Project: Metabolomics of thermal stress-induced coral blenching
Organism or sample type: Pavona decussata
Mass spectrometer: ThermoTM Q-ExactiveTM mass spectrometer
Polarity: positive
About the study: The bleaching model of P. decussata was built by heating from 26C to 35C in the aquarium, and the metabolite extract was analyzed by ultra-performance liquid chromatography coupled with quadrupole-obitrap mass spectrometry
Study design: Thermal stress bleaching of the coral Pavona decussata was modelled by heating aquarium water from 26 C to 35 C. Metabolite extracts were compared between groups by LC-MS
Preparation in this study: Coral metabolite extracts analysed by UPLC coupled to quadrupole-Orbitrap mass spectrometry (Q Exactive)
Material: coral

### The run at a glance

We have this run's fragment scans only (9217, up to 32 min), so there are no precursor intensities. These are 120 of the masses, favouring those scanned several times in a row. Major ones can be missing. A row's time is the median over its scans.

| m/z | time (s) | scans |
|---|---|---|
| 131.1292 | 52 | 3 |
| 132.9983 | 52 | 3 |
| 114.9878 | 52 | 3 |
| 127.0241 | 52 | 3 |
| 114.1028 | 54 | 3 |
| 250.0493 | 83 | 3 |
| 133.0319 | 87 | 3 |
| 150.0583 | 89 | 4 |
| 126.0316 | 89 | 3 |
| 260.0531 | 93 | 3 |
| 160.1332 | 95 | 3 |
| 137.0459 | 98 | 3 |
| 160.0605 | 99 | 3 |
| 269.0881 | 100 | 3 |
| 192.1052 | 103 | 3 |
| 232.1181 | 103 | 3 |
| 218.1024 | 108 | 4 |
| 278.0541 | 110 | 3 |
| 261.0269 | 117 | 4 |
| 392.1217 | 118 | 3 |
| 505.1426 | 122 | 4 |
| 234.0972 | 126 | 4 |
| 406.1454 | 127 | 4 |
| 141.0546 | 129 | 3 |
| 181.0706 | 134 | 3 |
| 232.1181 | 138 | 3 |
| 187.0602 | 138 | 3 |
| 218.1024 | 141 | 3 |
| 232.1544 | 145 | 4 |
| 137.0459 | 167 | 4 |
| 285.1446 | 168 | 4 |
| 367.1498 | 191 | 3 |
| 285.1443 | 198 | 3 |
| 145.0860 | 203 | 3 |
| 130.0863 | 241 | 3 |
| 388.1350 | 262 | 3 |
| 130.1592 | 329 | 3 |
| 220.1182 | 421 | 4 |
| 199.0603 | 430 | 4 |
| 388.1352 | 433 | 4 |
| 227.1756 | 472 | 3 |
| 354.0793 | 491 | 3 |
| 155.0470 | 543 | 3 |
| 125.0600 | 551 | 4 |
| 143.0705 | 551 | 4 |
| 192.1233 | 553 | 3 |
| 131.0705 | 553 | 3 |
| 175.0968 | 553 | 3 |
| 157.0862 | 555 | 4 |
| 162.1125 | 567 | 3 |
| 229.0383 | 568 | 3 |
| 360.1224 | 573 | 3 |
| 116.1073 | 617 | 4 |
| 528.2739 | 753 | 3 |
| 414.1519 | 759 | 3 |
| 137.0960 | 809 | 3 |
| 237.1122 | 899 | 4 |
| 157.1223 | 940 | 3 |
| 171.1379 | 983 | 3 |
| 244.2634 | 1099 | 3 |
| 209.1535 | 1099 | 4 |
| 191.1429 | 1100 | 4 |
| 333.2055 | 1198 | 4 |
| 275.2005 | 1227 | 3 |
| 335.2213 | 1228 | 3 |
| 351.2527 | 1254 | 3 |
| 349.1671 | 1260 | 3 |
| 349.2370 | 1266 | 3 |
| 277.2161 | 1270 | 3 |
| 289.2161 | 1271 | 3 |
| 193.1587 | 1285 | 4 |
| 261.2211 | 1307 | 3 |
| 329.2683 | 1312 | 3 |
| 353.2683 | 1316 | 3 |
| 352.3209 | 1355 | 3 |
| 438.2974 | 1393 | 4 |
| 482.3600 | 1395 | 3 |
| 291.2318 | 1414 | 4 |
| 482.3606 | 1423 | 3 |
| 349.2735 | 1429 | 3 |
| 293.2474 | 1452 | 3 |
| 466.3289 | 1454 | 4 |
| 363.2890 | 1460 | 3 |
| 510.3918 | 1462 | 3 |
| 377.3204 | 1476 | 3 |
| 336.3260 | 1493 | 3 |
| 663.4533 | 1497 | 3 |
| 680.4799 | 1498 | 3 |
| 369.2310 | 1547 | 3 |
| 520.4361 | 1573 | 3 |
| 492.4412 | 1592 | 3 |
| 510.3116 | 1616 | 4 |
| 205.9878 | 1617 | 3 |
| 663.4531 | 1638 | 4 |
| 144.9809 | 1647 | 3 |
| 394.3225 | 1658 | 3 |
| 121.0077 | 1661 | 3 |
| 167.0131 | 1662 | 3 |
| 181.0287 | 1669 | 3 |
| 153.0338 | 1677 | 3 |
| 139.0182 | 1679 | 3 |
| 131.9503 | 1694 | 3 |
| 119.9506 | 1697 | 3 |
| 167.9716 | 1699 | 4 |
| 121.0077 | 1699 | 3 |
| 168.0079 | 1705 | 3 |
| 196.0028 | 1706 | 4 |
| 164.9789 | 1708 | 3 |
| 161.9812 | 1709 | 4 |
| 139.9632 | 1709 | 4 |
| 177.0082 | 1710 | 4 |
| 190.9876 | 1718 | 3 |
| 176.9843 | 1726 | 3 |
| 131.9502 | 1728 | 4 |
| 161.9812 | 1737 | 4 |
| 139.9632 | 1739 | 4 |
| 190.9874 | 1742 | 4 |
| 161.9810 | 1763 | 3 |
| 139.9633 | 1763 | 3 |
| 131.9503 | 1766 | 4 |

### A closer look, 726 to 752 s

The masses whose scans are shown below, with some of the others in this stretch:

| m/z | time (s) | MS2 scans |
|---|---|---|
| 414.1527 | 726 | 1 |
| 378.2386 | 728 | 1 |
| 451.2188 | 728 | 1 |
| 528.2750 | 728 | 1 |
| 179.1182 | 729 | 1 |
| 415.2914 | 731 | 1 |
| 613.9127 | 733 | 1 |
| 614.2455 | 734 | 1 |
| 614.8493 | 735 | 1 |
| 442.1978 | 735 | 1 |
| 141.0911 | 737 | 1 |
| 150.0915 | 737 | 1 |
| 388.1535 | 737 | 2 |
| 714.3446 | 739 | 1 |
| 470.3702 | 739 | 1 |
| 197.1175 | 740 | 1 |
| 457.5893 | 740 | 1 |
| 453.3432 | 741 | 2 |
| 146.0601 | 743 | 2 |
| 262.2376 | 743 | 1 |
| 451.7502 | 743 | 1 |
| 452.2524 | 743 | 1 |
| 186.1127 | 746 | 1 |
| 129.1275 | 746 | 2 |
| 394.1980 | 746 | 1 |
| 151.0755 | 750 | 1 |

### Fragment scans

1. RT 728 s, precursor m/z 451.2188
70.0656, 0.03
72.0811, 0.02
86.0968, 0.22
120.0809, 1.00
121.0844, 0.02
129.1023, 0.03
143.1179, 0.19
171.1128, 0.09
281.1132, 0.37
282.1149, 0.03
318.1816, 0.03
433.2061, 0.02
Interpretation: C21H31N4O7+; most likely C21H30N4O7 as [M+H]+. No structure assigned.

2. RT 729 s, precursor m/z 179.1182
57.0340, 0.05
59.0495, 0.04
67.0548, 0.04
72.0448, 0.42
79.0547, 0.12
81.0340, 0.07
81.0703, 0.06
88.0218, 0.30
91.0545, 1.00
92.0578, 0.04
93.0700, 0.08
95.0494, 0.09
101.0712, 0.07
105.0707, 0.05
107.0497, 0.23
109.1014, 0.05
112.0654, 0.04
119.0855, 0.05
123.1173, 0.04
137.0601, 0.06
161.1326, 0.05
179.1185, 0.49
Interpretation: The ion is C10H15N2O+.

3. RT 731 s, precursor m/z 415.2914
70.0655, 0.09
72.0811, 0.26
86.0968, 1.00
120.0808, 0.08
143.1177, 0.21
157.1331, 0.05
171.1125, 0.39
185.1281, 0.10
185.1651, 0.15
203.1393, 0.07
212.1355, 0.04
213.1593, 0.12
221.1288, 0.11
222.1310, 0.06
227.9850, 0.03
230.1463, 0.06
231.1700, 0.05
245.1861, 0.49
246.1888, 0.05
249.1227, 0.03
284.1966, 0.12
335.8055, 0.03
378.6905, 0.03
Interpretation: Assigned ions: 245.1861 C12H25N2O3+, 171.1125 C8H15N2O2+, 86.0968 C5H12N+. C20H39N4O5+; most likely C20H38N4O5 as [M+H]+. No structure assigned.

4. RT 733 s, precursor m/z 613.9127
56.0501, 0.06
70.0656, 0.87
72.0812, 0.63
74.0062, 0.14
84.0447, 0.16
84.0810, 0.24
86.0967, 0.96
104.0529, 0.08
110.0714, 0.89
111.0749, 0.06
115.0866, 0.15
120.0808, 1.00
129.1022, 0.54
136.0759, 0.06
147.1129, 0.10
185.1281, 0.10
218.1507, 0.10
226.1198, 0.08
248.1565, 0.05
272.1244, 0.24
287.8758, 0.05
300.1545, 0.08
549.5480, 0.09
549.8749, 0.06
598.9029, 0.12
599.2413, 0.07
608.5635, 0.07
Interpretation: Low-mass fragments fit 120.0808 C8H10N+, 110.0714 C5H8N3+, 86.0967 C5H12N+, 72.0812 C4H10N+, 70.0656 C4H8N+. Often a marker: 120.0808 (phenylalanine immonium), 110.0714 (histidine immonium), 86.0967 (leucine or isoleucine immonium); isomers are possible. No confident formula. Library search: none.

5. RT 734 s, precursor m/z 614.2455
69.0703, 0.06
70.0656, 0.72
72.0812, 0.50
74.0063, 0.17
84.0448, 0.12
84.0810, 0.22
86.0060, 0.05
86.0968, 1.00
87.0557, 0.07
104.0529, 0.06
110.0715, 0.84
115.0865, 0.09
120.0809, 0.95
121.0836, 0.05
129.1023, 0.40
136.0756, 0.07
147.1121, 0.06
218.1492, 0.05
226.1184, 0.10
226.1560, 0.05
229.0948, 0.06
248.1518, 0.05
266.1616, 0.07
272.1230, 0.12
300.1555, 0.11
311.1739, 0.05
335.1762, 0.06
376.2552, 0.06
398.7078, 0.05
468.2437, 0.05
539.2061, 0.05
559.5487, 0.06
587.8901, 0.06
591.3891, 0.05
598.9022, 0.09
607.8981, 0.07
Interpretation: Low-mass fragments fit 120.0809 C8H10N+, 110.0715 C5H8N3+, 86.0968 C5H12N+, 72.0812 C4H10N+, 70.0656 C4H8N+. Often a marker: 120.0809 (phenylalanine immonium), 110.0715 (histidine immonium), 86.0968 (leucine or isoleucine immonium); isomers are possible. No confident formula. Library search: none.

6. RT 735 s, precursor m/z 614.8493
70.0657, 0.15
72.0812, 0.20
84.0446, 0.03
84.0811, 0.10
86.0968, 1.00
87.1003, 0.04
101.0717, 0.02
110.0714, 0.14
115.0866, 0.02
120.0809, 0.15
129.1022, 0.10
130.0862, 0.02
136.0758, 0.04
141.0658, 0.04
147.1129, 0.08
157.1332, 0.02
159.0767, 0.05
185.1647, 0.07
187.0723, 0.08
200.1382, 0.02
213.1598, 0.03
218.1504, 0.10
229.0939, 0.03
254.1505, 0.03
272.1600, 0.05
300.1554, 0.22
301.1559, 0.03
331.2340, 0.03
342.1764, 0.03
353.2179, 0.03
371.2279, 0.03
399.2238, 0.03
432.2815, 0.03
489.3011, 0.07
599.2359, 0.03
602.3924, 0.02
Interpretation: Low-mass fragments fit 120.0809 C8H10N+, 110.0714 C5H8N3+, 86.0968 C5H12N+, 72.0812 C4H10N+, 70.0657 C4H8N+. Often a marker: 120.0809 (phenylalanine immonium), 86.0968 (leucine or isoleucine immonium); isomers are possible. No confident formula. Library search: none.

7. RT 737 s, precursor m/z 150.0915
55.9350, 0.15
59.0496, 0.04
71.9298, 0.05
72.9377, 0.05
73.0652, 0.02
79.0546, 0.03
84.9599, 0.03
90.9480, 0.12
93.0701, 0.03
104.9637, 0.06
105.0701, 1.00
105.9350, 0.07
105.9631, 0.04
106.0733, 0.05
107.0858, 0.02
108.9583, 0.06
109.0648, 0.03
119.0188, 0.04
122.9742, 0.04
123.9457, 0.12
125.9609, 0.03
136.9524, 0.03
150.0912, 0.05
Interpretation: The ion is C9H12NO+.

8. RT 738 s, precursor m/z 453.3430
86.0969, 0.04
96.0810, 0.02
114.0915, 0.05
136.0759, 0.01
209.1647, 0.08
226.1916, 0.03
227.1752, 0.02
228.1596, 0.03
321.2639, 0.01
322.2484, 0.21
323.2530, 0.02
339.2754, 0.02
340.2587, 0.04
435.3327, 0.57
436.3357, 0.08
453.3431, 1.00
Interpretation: Neutral losses: H2O to 435.3327. [M+H]+ of C24H44N4O4; best candidate, uncertain: O=C1CCCCCNC(=O)CCCCCNC(=O)CCCCCNC(=O)CCCCCN1.
Structure candidates for C24H44N4O4 [M+H]+, most likely first: O=C1CCCCCNC(=O)CCCCCNC(=O)CCCCCNC(=O)CCCCCN1 (65%) | something else (35%)

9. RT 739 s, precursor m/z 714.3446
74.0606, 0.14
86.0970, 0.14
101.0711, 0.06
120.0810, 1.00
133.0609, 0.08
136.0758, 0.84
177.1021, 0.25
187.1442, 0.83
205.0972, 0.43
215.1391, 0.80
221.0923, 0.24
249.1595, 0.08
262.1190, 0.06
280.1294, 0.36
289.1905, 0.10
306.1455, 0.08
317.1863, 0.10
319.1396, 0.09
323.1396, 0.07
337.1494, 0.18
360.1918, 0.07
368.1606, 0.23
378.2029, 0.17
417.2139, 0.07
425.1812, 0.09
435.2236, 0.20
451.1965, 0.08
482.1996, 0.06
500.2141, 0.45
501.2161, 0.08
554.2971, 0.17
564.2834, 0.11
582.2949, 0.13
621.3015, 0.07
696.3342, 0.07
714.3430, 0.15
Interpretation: Fragment formulas: 136.0758 C8H10NO+, 120.0810 C8H10N+. C34H48N7O10+; most likely C34H47N7O10 as [M+H]+. No structure assigned.

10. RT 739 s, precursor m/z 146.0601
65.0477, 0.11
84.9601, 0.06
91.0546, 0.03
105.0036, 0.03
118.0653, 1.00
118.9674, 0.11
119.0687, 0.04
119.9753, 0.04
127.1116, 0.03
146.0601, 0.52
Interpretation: The ion is C9H8NO+.

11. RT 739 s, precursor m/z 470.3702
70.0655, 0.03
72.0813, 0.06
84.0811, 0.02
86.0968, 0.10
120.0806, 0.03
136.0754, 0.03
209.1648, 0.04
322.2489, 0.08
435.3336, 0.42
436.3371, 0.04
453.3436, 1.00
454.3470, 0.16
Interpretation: Elutes with scan 8, and together they fit one molecule, C24H44N4O4, as [M+H]+ there and [M+NH4]+ here. So this ion is probably C24H48N5O4+.
Structure candidates for C24H44N4O4 [M+NH4]+, most likely first: O=C1CCCCCNC(=O)CCCCCNC(=O)CCCCCNC(=O)CCCCCN1 (34%) | CC(C)CC1NC(=O)C(CC(C)C)NC(=O)C(CC(C)C)NC(=O)C(CC(C)C)NC1=O (6%) | something else (60%)

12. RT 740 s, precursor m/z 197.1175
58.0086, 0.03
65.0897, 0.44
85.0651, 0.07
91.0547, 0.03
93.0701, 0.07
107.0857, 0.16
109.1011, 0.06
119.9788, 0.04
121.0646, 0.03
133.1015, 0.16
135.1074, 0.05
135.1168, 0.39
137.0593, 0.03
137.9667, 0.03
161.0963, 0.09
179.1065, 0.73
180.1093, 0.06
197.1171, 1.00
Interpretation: Neutral losses: H2O to 179.1065, 2 H2O to 161.0963, CH2O2 + H2O to 133.1015. Fragment formulas: 179.1065 C11H15O2+, 135.1168 C10H15+. Likely Loliolide, CC1(C)CC(O)CC2(C)OC(=O)C=C12 (C11H16O3, [M+H]+).
Structure candidates for C11H16O3 [M+H]+, most likely first: Loliolide, CC1(C)CC(O)CC2(C)OC(=O)C=C12 (81%) | something else (19%)

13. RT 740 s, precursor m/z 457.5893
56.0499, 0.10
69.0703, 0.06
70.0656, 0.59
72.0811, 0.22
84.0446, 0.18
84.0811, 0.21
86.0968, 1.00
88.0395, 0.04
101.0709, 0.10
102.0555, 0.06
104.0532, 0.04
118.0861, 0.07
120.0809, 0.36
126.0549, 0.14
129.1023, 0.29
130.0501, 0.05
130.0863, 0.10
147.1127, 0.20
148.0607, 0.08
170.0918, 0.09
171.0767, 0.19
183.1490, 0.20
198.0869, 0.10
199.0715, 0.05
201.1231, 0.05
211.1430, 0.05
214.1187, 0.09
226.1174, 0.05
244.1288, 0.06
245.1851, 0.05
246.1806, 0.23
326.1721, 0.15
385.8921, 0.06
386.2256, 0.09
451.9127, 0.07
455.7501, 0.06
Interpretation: Low-mass fragments fit 129.1023 C6H13N2O+, 120.0809 C8H10N+, 86.0968 C5H12N+, 72.0811 C4H10N+, 70.0656 C4H8N+. Often a marker: 120.0809 (phenylalanine immonium), 86.0968 (leucine or isoleucine immonium), 70.0656 (proline immonium); isomers are possible. No confident formula. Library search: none.

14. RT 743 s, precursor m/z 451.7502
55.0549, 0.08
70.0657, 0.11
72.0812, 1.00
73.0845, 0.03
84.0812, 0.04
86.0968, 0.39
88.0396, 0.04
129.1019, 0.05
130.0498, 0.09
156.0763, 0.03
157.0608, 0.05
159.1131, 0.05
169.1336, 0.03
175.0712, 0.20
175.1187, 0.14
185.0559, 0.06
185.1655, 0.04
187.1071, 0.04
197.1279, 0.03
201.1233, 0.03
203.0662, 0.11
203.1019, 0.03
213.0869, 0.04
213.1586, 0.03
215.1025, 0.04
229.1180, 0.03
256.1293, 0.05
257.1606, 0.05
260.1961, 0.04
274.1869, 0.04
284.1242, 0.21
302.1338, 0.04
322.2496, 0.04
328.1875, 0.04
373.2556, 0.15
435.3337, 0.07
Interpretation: Low-mass fragments fit 130.0498 C5H8NO3+, 86.0968 C5H12N+, 72.0812 C4H10N+, 70.0657 C4H8N+, 55.0549 C4H7+. Often a marker: 86.0968 (leucine or isoleucine immonium); isomers are possible. No confident formula. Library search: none.

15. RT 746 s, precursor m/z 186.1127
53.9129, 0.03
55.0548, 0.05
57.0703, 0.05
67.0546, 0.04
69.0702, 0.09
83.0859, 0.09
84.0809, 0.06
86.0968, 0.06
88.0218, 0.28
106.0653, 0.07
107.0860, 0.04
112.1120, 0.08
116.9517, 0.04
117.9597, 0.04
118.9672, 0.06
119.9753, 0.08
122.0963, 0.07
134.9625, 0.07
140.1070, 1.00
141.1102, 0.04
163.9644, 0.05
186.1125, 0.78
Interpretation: C9H16NO3+; most likely C9H15NO3 as [M+H]+. No structure assigned. Likely class: Carboxylic acids and derivatives.

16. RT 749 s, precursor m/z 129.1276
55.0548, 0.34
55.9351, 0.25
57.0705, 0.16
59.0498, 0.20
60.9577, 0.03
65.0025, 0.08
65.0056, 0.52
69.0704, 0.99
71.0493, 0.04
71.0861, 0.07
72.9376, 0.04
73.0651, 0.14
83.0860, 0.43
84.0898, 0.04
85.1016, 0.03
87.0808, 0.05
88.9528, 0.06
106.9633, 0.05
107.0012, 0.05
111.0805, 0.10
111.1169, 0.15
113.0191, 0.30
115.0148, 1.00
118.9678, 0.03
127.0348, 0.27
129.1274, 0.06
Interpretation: Neutral losses: H2O to 111.1169, C2H6O to 83.0860, C4H8 to 73.0651. Assigned ions: 83.0860 C6H11+, 69.0704 C5H9+, 59.0498 C3H7O+, 55.0548 C4H7+. C8H17O+; most likely C8H16O as [M+H]+. No structure assigned.

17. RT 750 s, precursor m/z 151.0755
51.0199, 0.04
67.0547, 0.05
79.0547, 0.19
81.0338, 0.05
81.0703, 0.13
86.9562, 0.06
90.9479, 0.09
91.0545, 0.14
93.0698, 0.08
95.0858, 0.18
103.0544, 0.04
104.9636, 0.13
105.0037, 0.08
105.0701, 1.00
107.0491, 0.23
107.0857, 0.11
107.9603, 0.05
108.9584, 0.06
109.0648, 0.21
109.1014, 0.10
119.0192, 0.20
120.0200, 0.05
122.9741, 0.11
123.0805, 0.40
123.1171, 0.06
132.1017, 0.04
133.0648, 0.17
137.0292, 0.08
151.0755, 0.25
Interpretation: The ion is C9H11O2+.

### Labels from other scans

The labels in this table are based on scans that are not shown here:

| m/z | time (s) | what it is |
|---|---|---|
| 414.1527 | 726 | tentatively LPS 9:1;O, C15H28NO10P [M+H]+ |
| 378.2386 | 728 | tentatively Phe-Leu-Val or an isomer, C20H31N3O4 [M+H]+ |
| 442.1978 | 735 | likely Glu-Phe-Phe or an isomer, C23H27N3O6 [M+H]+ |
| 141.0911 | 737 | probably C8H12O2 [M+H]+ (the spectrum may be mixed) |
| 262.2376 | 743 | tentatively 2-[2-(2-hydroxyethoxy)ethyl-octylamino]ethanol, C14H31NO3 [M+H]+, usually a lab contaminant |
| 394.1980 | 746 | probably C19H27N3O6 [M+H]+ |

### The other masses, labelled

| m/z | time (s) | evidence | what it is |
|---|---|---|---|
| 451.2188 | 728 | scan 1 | probably C21H30N4O7 [M+H]+ |
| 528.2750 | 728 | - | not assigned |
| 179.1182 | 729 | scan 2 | C10H15N2O+ |
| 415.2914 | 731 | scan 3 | probably C20H38N4O5 [M+H]+ |
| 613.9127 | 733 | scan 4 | not assigned |
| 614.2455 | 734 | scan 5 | not assigned |
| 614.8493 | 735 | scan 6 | not assigned |
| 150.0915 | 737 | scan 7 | C9H12NO+ |
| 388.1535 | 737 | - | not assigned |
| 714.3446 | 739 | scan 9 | probably C34H47N7O10 [M+H]+ |
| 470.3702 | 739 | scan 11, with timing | probably [M+NH4]+ of the molecule that gives 453.3432 (tentatively O=C1CCCCCNC(=O)CCCCCNC(=O)CCCCCNC(=O)CCCCCN1), usually a lab contaminant |
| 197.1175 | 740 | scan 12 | likely Loliolide, C11H16O3 [M+H]+ |
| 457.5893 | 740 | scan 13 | not assigned |
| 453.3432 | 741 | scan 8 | tentatively O=C1CCCCCNC(=O)CCCCCNC(=O)CCCCCNC(=O)CCCCCN1, C24H44N4O4 [M+H]+, usually a lab contaminant |
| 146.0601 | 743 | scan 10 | C9H8NO+ |
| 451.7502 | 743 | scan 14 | not assigned |
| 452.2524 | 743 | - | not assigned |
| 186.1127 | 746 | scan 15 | probably C9H15NO3 [M+H]+ |
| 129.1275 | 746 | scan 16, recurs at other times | probably C8H16O [M+H]+ (perhaps background, or a peak's tail) |
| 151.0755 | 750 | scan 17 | C9H11O2+ |

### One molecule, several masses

- At 741 s, 2 masses probably come from one molecule, tentatively O=C1CCCCCNC(=O)CCCCCNC(=O)CCCCCNC(=O)CCCCCN1 (C24H44N4O4), usually a lab contaminant: 453.3432 [M+H]+ and 470.3702 [M+NH4]+.